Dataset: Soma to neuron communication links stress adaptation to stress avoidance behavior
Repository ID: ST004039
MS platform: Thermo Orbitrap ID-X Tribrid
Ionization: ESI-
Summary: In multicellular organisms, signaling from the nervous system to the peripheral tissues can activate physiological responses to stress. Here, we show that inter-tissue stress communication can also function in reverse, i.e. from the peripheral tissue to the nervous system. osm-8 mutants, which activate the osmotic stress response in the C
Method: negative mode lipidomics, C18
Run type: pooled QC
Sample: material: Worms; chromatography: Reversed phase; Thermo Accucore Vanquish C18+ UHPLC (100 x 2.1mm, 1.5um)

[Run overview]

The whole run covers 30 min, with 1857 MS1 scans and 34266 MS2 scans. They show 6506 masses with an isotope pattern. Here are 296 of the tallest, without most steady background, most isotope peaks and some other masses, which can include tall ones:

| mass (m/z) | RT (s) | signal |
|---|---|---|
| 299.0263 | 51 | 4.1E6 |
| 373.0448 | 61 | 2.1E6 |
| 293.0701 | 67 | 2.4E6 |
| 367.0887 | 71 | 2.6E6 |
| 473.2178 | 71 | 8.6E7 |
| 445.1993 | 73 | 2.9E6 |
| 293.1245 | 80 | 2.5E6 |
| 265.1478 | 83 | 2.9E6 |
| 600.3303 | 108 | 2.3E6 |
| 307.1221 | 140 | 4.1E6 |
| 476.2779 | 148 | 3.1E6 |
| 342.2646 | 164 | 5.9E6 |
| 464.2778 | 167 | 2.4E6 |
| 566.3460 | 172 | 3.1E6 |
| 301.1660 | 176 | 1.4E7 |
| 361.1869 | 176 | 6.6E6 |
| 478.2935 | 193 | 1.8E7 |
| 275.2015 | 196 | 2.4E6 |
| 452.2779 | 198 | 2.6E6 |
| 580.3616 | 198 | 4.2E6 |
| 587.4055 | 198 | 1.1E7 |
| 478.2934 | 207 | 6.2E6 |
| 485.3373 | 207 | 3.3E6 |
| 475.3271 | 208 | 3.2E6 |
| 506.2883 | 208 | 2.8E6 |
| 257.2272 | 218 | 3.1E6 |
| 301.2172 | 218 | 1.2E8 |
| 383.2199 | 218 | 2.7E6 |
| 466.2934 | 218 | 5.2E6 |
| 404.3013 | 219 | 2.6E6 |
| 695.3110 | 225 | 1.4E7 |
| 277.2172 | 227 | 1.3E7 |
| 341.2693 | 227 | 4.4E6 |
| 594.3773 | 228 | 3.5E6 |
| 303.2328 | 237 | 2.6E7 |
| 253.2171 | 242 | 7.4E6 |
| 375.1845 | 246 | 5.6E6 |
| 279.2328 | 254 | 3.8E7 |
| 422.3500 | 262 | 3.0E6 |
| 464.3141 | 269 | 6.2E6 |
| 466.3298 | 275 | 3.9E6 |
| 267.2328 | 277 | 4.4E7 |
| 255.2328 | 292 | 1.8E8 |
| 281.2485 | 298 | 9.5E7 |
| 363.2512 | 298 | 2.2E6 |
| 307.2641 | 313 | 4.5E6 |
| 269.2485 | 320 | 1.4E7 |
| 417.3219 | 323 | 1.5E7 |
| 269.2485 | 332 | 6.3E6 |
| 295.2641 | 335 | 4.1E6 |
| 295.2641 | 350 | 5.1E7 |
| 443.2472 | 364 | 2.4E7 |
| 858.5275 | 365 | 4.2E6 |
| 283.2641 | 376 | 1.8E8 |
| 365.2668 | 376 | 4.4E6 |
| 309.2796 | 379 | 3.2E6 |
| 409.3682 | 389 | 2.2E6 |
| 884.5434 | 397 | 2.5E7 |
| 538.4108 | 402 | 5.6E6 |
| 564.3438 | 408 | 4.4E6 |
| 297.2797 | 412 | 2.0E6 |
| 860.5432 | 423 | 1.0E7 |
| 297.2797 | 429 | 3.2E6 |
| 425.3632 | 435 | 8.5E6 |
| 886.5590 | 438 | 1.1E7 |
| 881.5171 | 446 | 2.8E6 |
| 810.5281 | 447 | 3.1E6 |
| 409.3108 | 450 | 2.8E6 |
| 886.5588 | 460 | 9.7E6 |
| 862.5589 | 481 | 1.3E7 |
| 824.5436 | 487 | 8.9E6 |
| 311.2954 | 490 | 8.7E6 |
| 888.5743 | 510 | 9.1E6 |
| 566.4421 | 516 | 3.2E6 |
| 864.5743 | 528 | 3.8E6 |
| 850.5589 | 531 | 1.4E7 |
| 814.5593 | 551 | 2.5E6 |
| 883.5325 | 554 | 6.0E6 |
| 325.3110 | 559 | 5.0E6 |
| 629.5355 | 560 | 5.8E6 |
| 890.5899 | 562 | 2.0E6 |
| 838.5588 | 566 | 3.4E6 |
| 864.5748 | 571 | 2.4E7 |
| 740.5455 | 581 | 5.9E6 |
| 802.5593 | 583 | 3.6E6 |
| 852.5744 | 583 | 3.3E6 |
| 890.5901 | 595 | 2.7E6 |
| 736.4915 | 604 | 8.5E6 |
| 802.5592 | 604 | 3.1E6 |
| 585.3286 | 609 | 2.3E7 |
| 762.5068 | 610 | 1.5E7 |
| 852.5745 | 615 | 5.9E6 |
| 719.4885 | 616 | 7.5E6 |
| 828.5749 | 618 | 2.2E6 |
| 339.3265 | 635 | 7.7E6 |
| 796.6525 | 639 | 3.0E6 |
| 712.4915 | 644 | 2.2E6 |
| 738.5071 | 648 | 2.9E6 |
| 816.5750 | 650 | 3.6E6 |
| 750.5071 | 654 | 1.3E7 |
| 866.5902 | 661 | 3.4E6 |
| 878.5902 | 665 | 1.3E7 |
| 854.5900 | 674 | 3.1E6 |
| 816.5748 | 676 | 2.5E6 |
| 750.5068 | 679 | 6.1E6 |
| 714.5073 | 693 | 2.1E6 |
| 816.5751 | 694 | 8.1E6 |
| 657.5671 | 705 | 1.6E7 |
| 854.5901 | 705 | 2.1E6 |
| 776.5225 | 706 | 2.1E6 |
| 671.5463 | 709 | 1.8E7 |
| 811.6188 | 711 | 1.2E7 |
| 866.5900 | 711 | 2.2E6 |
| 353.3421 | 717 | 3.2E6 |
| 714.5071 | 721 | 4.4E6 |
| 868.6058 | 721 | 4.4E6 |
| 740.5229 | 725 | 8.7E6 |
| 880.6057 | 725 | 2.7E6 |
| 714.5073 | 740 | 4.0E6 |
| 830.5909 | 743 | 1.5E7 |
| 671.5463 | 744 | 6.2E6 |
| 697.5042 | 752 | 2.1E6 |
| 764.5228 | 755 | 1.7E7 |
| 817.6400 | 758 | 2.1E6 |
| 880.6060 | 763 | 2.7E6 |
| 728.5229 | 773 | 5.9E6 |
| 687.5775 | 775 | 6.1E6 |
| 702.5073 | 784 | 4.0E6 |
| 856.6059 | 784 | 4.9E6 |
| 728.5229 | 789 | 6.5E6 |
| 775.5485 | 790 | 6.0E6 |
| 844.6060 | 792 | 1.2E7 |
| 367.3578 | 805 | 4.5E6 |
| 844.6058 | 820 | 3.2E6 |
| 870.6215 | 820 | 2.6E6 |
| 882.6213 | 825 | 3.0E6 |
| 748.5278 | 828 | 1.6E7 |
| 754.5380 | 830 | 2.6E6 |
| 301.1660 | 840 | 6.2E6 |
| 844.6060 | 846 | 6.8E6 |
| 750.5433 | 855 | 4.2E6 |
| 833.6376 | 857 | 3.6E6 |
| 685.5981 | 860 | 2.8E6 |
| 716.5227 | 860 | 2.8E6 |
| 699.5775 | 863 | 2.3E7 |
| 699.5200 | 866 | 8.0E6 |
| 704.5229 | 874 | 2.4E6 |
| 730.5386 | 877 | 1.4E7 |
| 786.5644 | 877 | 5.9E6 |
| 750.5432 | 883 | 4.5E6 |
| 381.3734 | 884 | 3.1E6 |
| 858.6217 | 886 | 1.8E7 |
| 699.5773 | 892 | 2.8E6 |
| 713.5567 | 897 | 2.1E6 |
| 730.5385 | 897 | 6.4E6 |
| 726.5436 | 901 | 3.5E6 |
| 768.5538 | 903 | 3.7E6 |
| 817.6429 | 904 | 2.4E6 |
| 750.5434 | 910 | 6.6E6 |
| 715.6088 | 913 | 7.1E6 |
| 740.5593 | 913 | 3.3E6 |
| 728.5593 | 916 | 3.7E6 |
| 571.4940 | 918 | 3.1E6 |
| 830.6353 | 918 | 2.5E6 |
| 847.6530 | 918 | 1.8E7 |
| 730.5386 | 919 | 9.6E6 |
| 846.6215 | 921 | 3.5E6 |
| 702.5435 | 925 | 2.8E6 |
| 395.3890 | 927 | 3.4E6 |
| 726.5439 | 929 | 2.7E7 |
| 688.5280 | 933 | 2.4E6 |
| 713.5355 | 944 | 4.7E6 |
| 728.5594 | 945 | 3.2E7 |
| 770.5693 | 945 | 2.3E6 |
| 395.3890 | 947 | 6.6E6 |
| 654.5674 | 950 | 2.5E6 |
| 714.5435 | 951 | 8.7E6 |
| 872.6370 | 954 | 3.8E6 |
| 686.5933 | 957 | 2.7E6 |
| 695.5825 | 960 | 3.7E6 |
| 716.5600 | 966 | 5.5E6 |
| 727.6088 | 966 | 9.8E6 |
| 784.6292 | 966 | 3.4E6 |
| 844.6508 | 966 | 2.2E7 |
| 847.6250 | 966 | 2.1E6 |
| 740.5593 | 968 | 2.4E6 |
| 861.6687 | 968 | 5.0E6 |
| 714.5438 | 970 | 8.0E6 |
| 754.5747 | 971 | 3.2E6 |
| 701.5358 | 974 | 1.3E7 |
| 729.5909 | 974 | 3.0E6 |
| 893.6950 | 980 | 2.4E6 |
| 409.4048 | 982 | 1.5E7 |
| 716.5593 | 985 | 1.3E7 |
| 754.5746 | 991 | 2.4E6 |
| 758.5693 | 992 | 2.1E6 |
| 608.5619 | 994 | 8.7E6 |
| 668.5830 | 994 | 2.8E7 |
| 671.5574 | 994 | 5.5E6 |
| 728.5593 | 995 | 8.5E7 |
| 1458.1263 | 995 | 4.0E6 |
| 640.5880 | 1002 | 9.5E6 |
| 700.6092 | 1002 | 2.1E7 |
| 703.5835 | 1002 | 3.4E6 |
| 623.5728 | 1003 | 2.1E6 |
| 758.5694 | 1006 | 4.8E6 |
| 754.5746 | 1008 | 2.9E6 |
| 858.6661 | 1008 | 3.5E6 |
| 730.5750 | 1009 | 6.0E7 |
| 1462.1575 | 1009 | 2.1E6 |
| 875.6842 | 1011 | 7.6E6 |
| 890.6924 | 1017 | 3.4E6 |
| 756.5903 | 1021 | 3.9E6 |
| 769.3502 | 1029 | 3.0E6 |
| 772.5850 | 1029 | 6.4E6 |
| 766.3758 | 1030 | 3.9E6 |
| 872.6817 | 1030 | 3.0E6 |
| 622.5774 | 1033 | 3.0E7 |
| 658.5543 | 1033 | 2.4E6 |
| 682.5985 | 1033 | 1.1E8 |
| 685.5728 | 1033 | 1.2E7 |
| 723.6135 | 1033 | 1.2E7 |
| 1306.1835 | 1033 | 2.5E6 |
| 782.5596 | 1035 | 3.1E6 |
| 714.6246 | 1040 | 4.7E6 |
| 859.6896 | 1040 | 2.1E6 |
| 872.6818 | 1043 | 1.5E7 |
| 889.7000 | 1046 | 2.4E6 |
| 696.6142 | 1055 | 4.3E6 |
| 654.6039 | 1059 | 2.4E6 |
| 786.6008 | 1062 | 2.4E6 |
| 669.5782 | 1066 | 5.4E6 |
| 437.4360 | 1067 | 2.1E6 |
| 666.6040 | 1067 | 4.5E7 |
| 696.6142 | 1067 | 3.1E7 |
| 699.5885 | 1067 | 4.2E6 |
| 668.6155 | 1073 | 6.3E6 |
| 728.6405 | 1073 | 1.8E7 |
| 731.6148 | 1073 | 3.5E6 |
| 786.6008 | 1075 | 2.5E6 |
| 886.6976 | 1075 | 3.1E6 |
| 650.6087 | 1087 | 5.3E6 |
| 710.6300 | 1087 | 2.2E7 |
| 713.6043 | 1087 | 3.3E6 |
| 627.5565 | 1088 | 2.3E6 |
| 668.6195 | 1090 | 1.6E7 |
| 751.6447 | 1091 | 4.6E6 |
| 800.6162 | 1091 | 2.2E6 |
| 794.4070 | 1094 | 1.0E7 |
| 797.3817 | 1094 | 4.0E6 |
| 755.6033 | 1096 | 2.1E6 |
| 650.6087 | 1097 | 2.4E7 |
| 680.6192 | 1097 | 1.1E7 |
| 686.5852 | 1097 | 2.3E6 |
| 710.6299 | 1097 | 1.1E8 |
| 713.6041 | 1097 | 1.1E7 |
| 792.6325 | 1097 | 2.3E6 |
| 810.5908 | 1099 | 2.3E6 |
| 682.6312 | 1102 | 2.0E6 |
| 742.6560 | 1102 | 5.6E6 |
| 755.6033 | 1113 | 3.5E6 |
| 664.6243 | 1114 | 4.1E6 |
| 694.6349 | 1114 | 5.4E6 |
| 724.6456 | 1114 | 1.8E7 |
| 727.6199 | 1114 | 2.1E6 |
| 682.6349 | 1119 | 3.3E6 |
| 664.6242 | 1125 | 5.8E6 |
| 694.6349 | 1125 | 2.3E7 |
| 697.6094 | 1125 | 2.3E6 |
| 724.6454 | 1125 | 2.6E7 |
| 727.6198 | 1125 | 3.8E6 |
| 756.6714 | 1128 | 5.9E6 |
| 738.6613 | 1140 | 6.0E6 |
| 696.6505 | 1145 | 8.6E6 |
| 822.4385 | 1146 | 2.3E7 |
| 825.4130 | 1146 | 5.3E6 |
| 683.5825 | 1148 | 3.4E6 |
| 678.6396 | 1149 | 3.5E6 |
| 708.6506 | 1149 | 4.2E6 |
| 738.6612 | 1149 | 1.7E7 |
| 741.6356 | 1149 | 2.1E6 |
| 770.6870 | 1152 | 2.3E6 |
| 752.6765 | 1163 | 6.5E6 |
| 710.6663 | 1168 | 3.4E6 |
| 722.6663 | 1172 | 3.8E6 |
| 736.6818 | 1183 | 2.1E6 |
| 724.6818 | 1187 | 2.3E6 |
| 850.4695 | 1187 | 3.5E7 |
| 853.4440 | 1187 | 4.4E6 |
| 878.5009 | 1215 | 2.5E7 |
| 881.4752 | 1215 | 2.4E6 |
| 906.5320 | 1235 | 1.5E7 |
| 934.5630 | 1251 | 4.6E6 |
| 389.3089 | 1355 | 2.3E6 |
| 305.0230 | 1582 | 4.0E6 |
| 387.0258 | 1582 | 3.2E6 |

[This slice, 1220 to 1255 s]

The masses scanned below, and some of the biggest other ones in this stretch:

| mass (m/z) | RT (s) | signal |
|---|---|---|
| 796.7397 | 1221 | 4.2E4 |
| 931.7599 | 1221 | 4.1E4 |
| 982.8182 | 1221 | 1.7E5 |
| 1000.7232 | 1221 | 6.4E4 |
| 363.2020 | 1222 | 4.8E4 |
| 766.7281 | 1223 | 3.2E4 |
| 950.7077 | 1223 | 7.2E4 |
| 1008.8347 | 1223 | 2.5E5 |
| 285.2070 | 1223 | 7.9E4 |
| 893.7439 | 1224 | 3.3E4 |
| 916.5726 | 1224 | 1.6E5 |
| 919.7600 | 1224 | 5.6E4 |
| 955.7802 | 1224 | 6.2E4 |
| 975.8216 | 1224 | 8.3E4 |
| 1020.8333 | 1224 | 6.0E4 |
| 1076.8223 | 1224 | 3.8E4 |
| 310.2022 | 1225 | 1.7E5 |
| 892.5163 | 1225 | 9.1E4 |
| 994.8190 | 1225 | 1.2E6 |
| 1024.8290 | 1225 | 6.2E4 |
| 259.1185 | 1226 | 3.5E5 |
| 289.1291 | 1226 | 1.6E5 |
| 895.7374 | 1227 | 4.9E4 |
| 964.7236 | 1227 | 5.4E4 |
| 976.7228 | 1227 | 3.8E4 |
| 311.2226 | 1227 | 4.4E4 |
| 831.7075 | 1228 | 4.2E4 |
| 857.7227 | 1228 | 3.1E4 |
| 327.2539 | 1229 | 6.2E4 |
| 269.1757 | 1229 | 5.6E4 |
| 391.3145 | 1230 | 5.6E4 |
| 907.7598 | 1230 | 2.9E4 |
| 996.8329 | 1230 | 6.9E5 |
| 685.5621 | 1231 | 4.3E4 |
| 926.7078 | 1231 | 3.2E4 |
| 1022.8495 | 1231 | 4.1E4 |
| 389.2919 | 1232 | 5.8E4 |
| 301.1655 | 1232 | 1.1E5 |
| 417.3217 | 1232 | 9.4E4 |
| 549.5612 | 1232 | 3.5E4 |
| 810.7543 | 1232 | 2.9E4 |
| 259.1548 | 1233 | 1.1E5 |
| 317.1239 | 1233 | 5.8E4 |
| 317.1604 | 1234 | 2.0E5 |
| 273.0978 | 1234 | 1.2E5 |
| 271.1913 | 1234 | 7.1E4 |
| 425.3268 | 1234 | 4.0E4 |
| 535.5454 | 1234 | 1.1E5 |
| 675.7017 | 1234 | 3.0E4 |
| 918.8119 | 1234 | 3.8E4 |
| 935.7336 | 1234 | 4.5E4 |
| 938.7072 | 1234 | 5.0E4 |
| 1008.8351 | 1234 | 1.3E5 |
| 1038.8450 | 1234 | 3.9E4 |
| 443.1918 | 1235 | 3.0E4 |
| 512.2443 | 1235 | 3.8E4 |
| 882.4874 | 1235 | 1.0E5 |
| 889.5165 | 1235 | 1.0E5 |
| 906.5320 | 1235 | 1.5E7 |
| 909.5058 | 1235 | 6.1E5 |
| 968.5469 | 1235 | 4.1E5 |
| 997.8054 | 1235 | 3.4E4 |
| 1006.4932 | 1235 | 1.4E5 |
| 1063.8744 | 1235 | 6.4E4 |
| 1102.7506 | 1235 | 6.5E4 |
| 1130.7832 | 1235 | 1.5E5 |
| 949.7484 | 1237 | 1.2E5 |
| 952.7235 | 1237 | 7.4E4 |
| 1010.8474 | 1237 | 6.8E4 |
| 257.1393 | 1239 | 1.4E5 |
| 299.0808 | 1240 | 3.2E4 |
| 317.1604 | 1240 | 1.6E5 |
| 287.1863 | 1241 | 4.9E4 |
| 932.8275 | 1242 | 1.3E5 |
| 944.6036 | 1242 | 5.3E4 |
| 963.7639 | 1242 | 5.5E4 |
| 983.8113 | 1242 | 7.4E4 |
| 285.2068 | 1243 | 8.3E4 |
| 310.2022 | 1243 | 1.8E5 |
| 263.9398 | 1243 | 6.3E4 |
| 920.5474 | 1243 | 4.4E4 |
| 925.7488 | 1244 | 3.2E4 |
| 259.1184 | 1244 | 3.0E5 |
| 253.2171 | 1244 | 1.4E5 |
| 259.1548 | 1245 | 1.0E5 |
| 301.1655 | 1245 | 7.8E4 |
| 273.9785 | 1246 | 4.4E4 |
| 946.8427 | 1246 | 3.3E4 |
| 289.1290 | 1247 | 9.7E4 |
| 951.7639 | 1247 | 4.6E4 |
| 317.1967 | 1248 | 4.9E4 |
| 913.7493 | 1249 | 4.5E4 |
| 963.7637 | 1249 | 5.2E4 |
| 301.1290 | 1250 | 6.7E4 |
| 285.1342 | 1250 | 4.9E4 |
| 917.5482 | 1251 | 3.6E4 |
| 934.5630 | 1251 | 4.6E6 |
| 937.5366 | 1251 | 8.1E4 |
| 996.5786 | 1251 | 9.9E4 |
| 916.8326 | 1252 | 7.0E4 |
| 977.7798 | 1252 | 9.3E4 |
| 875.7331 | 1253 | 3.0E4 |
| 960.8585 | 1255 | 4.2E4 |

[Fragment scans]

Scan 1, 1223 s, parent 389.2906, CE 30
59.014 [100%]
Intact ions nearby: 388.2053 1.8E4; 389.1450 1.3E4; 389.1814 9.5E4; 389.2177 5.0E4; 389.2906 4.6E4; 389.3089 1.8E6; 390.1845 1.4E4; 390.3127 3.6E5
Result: Ion formula C21H41O6-; adduct and structure open. (p = 0.97).
Annotated peaks: 59.014 C2H3O2-

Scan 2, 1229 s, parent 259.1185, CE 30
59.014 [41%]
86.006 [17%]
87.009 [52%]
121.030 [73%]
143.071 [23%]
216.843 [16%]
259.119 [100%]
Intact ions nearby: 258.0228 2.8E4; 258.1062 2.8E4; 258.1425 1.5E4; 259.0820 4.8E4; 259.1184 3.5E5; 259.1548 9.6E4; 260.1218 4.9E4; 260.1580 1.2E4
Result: Ion formula C12H19O6-; adduct and structure open. (p = 0.99).
Annotated peaks: 59.014 C2H3O2- | 87.009 C3H3O3- (loss of C9H16O3) | 121.030 C7H5O2- | 143.071 C7H11O3- (loss of C5H8O3) | 259.119 C12H19O6- (precursor)

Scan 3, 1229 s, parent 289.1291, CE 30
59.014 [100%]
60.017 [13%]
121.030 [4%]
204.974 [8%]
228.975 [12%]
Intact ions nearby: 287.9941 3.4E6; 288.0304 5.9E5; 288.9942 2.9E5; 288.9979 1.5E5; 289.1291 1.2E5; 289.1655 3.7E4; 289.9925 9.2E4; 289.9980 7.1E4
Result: Ion formula C13H21O7-; adduct and structure open. This ion alone may not settle the call. (p = 0.96).
Annotated peaks: 59.014 C2H3O2- | 121.030 C7H5O2-

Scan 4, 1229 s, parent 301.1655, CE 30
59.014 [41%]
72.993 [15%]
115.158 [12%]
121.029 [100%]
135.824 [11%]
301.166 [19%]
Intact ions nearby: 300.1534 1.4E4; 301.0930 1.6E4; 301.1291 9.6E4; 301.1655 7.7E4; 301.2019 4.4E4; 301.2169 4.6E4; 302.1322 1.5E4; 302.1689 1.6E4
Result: Ion formula C15H25O6-; adduct and structure open. (p = 0.96).
Annotated peaks: 59.014 C2H3O2- | 72.993 C2HO3- | 121.029 C7H5O2- | 301.166 C15H25O6- (precursor)

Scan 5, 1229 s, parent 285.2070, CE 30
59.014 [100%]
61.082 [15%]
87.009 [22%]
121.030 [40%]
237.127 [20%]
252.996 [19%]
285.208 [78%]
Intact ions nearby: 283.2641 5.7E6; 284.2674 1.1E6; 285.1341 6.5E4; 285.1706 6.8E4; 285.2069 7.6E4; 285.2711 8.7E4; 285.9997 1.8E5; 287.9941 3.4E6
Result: Ion formula C16H29O4-; adduct and structure open. (p = 1.00).
Annotated peaks: 59.014 C2H3O2- | 87.009 C3H3O3- (loss of C13H26O) | 121.030 C7H5O2- | 285.208 C16H29O4- (precursor)

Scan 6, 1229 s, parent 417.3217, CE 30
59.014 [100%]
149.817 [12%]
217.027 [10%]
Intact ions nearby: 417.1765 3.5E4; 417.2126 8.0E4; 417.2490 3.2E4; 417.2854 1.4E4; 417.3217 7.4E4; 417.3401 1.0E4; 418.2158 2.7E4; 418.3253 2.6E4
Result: Ion formula C23H45O6-; adduct and structure open. (p = 0.94).
Annotated peaks: 59.014 C2H3O2-

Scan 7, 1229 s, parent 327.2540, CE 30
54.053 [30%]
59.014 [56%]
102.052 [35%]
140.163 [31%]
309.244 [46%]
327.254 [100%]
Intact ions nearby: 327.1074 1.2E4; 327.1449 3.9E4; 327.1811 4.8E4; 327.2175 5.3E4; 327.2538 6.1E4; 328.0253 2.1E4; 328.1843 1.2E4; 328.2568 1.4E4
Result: Ion formula C19H35O4-; adduct and structure open. (p = 0.92).
Annotated peaks: 59.014 C2H3O2- | 309.244 C19H33O3- (loss of H2O) | 327.254 C19H35O4- (precursor)

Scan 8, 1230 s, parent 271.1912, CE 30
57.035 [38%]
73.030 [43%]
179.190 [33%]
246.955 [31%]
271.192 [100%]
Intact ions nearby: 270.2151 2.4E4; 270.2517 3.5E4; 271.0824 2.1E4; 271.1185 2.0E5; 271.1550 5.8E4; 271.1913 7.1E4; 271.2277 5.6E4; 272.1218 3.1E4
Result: Ion formula C15H27O4-; adduct and structure open. (p = 0.93).
Annotated peaks: 57.035 C3H5O- | 73.030 C3H5O2- (loss of C12H22O2) | 271.192 C15H27O4- (precursor)

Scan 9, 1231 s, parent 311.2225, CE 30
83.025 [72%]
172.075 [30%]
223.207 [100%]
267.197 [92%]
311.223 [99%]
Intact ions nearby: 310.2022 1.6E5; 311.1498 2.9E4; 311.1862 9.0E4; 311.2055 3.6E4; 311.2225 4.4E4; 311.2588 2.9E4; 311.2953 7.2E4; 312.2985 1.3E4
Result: Ion formula C18H31O4-; adduct and structure open. (p = 0.97).
Annotated peaks: 223.207 C15H27O- (loss of C3H4O3) | 267.197 C16H27O3- (loss of C2H4O) | 311.223 C18H31O4- (precursor)

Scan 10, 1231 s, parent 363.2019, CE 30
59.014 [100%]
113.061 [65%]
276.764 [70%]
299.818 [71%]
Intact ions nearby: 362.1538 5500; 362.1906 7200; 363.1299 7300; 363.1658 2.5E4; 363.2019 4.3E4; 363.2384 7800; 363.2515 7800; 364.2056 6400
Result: Ion formula C17H31O8-; adduct and structure open. (p = 0.94).
Annotated peaks: 59.014 C2H3O2- | 113.061 C6H9O2-

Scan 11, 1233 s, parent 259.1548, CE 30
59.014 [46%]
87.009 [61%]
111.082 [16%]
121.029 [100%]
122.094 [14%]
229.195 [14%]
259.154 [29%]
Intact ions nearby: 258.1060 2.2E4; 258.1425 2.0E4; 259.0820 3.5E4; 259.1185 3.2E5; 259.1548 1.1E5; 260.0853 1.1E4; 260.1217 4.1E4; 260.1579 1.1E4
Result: Ion formula C13H23O5-; adduct and structure open. (p = 0.99).
Annotated peaks: 59.014 C2H3O2- | 87.009 C3H3O3- (loss of C10H20O2) | 111.082 C7H11O- (loss of C6H12O4) | 121.029 C7H5O2- | 259.154 C13H23O5- (precursor)

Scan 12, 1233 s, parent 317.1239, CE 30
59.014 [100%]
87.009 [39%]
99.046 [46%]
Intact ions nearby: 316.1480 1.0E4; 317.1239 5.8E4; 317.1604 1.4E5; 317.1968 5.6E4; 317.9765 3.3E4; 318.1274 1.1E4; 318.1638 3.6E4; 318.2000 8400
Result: Ion formula C14H21O8-; adduct and structure open. (p = 0.97).
Annotated peaks: 59.014 C2H3O2- | 87.009 C3H3O3- | 99.046 C5H7O2-

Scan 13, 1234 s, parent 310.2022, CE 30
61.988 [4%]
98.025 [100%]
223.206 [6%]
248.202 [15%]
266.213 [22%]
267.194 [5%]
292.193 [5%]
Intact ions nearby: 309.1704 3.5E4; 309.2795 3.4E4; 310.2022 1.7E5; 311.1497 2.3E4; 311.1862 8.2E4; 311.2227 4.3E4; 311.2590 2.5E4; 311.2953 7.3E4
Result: Ion C17H28NO4-, likely [M-H]- of C17H29NO4; structure open. (p = 0.86).
Annotated peaks: 98.025 C4H4NO2- | 223.206 C15H27O- (loss of C2HNO3) | 248.202 C16H26NO- (loss of CH2O3) | 266.213 C16H28NO2- (loss of CO2) | 292.193 C17H26NO3- (loss of H2O)

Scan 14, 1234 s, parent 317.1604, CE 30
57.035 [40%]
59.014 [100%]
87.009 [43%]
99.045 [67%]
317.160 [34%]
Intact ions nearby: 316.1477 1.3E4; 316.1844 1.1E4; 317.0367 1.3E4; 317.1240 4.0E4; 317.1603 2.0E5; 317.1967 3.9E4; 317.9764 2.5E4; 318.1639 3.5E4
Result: Ion formula C15H25O7-; adduct and structure open. (p = 0.94).
Annotated peaks: 57.035 C3H5O- | 59.014 C2H3O2- | 87.009 C3H3O3- | 99.045 C5H7O2- | 317.160 C15H25O7- (precursor)

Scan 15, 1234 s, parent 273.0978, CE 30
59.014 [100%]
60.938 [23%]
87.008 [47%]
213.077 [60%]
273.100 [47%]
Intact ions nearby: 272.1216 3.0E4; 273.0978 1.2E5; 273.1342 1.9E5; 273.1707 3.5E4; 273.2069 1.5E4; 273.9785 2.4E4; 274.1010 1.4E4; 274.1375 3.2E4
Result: Ion formula C12H17O7-; adduct and structure open. (p = 0.99).
Annotated peaks: 59.014 C2H3O2- | 87.008 C3H3O3- (loss of C9H14O4) | 213.077 C10H13O5- (loss of C2H4O2) | 273.100 C12H17O7- (precursor)

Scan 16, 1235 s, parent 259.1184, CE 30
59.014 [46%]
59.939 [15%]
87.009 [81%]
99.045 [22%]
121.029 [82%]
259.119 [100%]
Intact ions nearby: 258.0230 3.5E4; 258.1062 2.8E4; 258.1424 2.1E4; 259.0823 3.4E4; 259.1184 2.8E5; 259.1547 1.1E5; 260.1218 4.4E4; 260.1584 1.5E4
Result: Ion C12H19O6-, likely [M-H]- of C12H20O6; structure open. (p = 0.73).
Annotated peaks: 59.014 C2H3O2- | 87.009 C3H3O3- (loss of C9H16O3) | 99.045 C5H7O2- (loss of C7H12O4) | 121.029 C7H5O2- | 259.119 C12H19O6- (precursor)

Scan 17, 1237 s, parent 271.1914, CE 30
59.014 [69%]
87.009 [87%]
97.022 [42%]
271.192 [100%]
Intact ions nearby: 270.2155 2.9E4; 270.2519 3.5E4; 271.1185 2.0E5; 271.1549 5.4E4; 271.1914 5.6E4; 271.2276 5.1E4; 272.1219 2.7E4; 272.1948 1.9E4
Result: Ion formula C15H27O4-; adduct and structure open. (p = 0.90).
Annotated peaks: 59.014 C2H3O2- | 87.009 C3H3O3- (loss of C12H24O) | 271.192 C15H27O4- (precursor)

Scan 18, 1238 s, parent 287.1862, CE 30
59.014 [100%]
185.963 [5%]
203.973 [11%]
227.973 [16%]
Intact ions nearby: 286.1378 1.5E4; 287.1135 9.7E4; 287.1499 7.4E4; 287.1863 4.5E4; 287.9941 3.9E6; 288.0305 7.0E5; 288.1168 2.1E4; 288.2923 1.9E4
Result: Ion formula C15H27O5-; adduct and structure open. This ion alone may not settle the call. (p = 0.95).
Annotated peaks: 59.014 C2H3O2-

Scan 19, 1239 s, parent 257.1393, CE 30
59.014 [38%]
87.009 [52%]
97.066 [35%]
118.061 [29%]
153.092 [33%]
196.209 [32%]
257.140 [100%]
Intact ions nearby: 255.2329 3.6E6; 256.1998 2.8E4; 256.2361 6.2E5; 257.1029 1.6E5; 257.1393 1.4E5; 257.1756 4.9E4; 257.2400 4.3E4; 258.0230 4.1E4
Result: Ion formula C13H21O5-; adduct and structure open. (p = 0.99).
Annotated peaks: 59.014 C2H3O2- (loss of C11H18O3) | 87.009 C3H3O3- (loss of C10H18O2) | 97.066 C6H9O- (loss of C7H12O4) | 153.092 C9H13O2- (loss of C4H8O3) | 257.140 C13H21O5- (precursor)

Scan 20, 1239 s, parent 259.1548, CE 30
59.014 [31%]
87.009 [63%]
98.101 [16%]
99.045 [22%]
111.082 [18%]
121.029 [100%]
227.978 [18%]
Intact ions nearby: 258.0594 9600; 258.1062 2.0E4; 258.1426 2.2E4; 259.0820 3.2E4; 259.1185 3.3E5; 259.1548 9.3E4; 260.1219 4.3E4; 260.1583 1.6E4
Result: Ion formula C13H23O5-; adduct and structure open. (p = 1.00).
Annotated peaks: 59.014 C2H3O2- | 87.009 C3H3O3- (loss of C10H20O2) | 99.045 C5H7O2- (loss of C8H16O3) | 111.082 C7H11O- (loss of C6H12O4) | 121.029 C7H5O2-

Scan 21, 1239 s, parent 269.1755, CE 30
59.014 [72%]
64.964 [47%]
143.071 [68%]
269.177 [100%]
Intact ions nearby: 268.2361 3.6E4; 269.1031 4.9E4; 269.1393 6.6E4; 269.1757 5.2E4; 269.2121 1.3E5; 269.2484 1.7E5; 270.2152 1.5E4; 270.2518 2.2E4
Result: Ion formula C15H25O4-; adduct and structure open. (p = 0.98).
Annotated peaks: 59.014 C2H3O2- | 143.071 C7H11O3- (loss of C8H14O) | 269.177 C15H25O4- (precursor)

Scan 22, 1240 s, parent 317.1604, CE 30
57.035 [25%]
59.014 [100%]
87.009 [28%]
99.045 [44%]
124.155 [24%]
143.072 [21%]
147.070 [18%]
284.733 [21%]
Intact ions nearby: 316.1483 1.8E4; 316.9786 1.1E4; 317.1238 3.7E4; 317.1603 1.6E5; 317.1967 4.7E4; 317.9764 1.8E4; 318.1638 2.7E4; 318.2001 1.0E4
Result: Ion formula C15H25O7-; adduct and structure open. (p = 0.92).
Annotated peaks: 57.035 C3H5O- | 59.014 C2H3O2- | 87.009 C3H3O3- | 99.045 C5H7O2- | 143.072 C7H11O3- (loss of C8H14O4)

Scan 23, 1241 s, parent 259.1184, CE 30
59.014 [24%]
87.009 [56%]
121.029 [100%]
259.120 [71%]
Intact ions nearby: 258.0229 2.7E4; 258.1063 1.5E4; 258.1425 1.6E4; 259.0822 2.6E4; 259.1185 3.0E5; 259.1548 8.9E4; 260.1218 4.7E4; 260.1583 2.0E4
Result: Ion formula C12H19O6-; adduct and structure open. (p = 0.94).
Annotated peaks: 59.014 C2H3O2- | 87.009 C3H3O3- (loss of C9H16O3) | 121.029 C7H5O2- | 259.120 C12H19O6- (precursor)

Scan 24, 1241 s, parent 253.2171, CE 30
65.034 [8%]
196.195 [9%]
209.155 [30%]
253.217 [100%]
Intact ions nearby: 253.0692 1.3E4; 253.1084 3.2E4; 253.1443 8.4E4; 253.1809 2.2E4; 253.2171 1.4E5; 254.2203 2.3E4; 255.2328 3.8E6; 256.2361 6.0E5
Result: Ion formula C16H29O2-; adduct and structure open. (p = 1.00).
Annotated peaks: 209.155 C13H21O2- (loss of C3H8) | 253.217 C16H29O2- (precursor)

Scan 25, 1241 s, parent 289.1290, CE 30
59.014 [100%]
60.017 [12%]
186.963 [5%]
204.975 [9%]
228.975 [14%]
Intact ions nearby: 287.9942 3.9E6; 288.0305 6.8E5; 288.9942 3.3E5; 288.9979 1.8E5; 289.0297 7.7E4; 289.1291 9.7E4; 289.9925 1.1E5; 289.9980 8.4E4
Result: Ion formula C13H21O7-; adduct and structure open. This ion alone may not settle the call. (p = 0.95).
Annotated peaks: 59.014 C2H3O2-

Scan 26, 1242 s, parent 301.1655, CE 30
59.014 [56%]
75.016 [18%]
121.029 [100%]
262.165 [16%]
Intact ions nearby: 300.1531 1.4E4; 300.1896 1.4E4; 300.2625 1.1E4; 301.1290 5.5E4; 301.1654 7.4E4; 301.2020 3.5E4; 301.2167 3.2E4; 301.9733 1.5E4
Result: Ion formula C15H25O6-; adduct and structure open. (p = 0.91).
Annotated peaks: 59.014 C2H3O2- | 121.029 C7H5O2-

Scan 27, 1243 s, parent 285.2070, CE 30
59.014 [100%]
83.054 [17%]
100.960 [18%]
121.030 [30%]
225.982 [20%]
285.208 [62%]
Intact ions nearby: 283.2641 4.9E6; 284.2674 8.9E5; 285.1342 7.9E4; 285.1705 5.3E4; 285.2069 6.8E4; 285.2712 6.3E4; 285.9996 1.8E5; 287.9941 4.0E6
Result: Ion formula C16H29O4-; adduct and structure open. (p = 0.97).
Annotated peaks: 59.014 C2H3O2- | 121.030 C7H5O2- | 285.208 C16H29O4- (precursor)

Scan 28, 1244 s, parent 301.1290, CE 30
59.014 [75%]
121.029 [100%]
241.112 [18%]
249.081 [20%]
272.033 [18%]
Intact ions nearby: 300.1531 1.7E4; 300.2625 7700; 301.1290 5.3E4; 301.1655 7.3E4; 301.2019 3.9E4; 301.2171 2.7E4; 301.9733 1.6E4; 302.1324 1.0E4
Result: Ion formula C14H21O7-; adduct and structure open. (p = 0.96).
Annotated peaks: 59.014 C2H3O2- | 121.029 C7H5O2- (loss of C7H16O5)

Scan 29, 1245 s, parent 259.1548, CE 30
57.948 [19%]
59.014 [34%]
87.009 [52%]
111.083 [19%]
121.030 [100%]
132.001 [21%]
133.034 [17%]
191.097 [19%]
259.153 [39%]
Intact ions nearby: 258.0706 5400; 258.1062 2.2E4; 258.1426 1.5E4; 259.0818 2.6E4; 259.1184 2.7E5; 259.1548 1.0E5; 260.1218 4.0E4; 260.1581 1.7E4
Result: Ion formula C13H23O5-; adduct and structure open. (p = 0.99).
Annotated peaks: 59.014 C2H3O2- | 87.009 C3H3O3- (loss of C10H20O2) | 121.030 C7H5O2- | 259.153 C13H23O5- (precursor)

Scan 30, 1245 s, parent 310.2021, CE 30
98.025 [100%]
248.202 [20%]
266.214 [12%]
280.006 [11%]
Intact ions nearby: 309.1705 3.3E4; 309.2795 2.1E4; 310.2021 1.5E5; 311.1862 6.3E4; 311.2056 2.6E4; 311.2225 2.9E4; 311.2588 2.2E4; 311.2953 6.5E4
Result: Ion formula C17H28NO4-; adduct and structure open. (p = 0.91).
Annotated peaks: 98.025 C4H4NO2- | 248.202 C16H26NO- (loss of CH2O3)

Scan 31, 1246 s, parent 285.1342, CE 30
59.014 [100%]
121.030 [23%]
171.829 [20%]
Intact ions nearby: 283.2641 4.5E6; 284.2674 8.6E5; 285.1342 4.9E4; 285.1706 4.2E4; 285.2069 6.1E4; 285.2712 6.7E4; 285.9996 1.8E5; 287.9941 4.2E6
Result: Ion formula C14H21O6-; adduct and structure open. (p = 0.91).
Annotated peaks: 59.014 C2H3O2- | 121.030 C7H5O2- (loss of C7H16O4)

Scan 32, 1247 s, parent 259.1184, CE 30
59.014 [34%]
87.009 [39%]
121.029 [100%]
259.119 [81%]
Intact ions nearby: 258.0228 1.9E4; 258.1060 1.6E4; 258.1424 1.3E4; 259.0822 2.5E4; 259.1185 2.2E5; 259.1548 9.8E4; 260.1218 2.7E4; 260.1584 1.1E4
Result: Ion formula C12H19O6-; adduct and structure open. (p = 0.94).
Annotated peaks: 59.014 C2H3O2- | 87.009 C3H3O3- (loss of C9H16O3) | 121.029 C7H5O2- | 259.119 C12H19O6- (precursor)

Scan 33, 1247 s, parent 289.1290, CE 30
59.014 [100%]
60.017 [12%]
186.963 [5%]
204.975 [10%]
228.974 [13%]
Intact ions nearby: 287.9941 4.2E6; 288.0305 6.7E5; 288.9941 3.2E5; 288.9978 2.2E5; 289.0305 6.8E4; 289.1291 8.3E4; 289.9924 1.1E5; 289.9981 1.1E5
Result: Ion formula C13H21O7-; adduct and structure open. This ion alone may not settle the call. (p = 0.94).
Annotated peaks: 59.014 C2H3O2-

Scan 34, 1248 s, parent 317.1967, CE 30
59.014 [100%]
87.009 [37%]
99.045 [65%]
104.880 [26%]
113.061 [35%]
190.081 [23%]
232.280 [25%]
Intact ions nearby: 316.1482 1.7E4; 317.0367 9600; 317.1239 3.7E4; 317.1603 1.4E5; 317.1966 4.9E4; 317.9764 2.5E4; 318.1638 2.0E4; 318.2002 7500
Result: Ion formula C16H29O6-; adduct and structure open. (p = 0.98).
Annotated peaks: 59.014 C2H3O2- | 87.009 C3H3O3- | 99.045 C5H7O2- | 113.061 C6H9O2-

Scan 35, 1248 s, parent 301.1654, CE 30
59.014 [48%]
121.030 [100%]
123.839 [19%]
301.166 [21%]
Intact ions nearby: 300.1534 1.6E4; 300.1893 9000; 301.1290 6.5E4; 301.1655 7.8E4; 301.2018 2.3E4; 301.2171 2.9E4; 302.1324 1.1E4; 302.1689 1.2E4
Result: Ion formula C15H25O6-; adduct and structure open. (p = 0.92).
Annotated peaks: 59.014 C2H3O2- | 121.030 C7H5O2- | 301.166 C15H25O6- (precursor)

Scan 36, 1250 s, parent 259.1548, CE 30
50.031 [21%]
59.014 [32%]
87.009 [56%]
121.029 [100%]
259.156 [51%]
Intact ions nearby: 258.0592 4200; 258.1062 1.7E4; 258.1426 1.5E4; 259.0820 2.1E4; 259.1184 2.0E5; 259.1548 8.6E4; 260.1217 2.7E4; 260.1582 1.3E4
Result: Ion formula C13H23O5-; adduct and structure open. (p = 0.99).
Annotated peaks: 59.014 C2H3O2- | 87.009 C3H3O3- (loss of C10H20O2) | 121.029 C7H5O2- | 259.156 C13H23O5- (precursor)

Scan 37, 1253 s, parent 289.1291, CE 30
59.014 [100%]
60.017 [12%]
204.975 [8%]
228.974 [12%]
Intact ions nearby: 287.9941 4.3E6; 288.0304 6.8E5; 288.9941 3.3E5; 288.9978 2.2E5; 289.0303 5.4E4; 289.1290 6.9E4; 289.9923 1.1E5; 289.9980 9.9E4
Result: Ion formula C13H21O7-; adduct and structure open. This ion alone may not settle the call. (p = 0.93).
Annotated peaks: 59.014 C2H3O2-

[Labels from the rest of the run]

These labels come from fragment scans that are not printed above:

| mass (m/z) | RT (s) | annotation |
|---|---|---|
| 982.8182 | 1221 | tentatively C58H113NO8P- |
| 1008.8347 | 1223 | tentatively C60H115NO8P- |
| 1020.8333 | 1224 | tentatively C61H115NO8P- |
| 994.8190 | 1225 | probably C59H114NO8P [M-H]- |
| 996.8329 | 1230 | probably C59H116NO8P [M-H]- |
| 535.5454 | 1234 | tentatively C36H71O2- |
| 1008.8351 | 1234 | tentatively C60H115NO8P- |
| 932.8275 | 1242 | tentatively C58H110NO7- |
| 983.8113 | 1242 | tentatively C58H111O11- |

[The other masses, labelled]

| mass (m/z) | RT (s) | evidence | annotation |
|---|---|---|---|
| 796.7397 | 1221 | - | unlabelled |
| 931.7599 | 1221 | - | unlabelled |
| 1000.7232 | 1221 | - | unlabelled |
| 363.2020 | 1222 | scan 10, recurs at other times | C17H31O8- (perhaps background, or a peak's tail) |
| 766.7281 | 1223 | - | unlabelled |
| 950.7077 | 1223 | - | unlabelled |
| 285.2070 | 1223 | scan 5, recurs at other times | C16H29O4- (perhaps background, or a peak's tail) |
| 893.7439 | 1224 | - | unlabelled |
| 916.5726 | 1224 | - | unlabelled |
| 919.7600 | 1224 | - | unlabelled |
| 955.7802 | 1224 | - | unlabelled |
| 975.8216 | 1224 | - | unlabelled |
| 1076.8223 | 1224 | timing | probably [M-H+CH3COONa]- of the molecule that gives 994.8190 (C59H114NO8P) |
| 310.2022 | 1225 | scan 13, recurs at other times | probably C17H29NO4 [M-H]- (perhaps background, or a peak's tail) |
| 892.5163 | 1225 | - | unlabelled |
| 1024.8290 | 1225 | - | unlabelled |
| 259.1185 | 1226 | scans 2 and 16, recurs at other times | probably C12H20O6 [M-H]- (perhaps background, or a peak's tail) |
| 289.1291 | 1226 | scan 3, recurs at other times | probably C13H21O7- (perhaps background, or a peak's tail) |
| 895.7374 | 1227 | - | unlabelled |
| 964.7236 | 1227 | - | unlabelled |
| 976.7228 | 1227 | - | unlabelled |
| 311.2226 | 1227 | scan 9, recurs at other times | C18H31O4- (perhaps background, or a peak's tail) |
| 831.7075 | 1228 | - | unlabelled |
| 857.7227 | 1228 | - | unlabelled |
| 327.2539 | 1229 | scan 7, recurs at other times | C19H35O4- (perhaps background, or a peak's tail) |
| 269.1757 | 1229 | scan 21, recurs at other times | C15H25O4- (perhaps background, or a peak's tail) |
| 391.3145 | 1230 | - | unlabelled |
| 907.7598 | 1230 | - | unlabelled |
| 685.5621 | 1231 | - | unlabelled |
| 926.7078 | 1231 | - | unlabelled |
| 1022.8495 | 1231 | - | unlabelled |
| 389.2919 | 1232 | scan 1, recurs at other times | C21H41O6- (perhaps background, or a peak's tail) |
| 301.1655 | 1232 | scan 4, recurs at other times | C15H25O6- (perhaps background, or a peak's tail) |
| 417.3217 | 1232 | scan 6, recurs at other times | C23H45O6- (perhaps background, or a peak's tail) |
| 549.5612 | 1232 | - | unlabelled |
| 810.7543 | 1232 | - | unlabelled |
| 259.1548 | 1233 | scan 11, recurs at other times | C13H23O5- (perhaps background, or a peak's tail) |
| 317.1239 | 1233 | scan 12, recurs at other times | C14H21O8- (perhaps background, or a peak's tail) |
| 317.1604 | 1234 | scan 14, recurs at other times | C15H25O7- (perhaps background, or a peak's tail) |
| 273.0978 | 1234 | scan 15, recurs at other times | C12H17O7- (perhaps background, or a peak's tail) |
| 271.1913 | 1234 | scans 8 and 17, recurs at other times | C15H27O4- (perhaps background, or a peak's tail) |
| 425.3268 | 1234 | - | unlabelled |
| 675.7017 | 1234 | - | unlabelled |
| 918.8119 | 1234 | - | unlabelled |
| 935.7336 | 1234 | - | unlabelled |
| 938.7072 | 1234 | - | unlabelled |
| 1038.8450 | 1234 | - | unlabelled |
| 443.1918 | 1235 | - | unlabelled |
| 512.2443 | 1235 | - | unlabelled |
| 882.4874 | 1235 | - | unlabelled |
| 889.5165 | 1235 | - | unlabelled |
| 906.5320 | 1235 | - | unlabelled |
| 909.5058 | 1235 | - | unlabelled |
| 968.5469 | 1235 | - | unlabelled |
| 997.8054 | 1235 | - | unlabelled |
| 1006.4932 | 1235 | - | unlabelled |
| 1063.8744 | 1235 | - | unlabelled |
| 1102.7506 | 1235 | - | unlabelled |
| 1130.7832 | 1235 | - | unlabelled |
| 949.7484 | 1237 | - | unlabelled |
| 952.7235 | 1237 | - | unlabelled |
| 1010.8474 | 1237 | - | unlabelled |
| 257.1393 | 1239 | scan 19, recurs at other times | C13H21O5- (perhaps background, or a peak's tail) |
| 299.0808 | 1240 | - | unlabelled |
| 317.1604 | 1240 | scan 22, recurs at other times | C15H25O7- (perhaps background, or a peak's tail) |
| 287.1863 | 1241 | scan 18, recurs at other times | probably C15H27O5- (perhaps background, or a peak's tail) |
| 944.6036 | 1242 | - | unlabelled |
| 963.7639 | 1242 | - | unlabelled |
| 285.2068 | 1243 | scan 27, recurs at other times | C16H29O4- (perhaps background, or a peak's tail) |
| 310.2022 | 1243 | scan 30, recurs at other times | C17H28NO4- (perhaps background, or a peak's tail) |
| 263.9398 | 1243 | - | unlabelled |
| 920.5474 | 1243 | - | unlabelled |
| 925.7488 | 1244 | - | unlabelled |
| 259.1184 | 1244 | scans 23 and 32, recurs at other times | C12H19O6- (perhaps background, or a peak's tail) |
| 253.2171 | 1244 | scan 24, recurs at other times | C16H29O2- (perhaps background, or a peak's tail) |
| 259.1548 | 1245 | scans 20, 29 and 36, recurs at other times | C13H23O5- (perhaps background, or a peak's tail) |
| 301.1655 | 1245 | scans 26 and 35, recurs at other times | C15H25O6- (perhaps background, or a peak's tail) |
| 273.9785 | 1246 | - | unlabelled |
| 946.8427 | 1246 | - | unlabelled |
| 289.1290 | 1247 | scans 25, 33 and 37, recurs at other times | probably C13H21O7- (perhaps background, or a peak's tail) |
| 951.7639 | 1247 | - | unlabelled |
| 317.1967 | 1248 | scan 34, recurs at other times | C16H29O6- (perhaps background, or a peak's tail) |
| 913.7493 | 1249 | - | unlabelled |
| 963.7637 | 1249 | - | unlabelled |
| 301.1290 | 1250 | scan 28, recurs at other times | C14H21O7- (perhaps background, or a peak's tail) |
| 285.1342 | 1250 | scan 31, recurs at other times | C14H21O6- (perhaps background, or a peak's tail) |
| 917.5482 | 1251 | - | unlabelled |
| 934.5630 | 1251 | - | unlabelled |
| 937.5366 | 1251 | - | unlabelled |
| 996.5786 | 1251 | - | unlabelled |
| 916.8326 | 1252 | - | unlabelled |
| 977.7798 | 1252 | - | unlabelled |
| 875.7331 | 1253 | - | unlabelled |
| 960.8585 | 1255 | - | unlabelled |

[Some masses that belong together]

- At 1225 s, 2 masses probably come from one molecule, C59H114NO8P: 994.8190 [M-H]- and 1076.8223 [M-H+CH3COONa]-.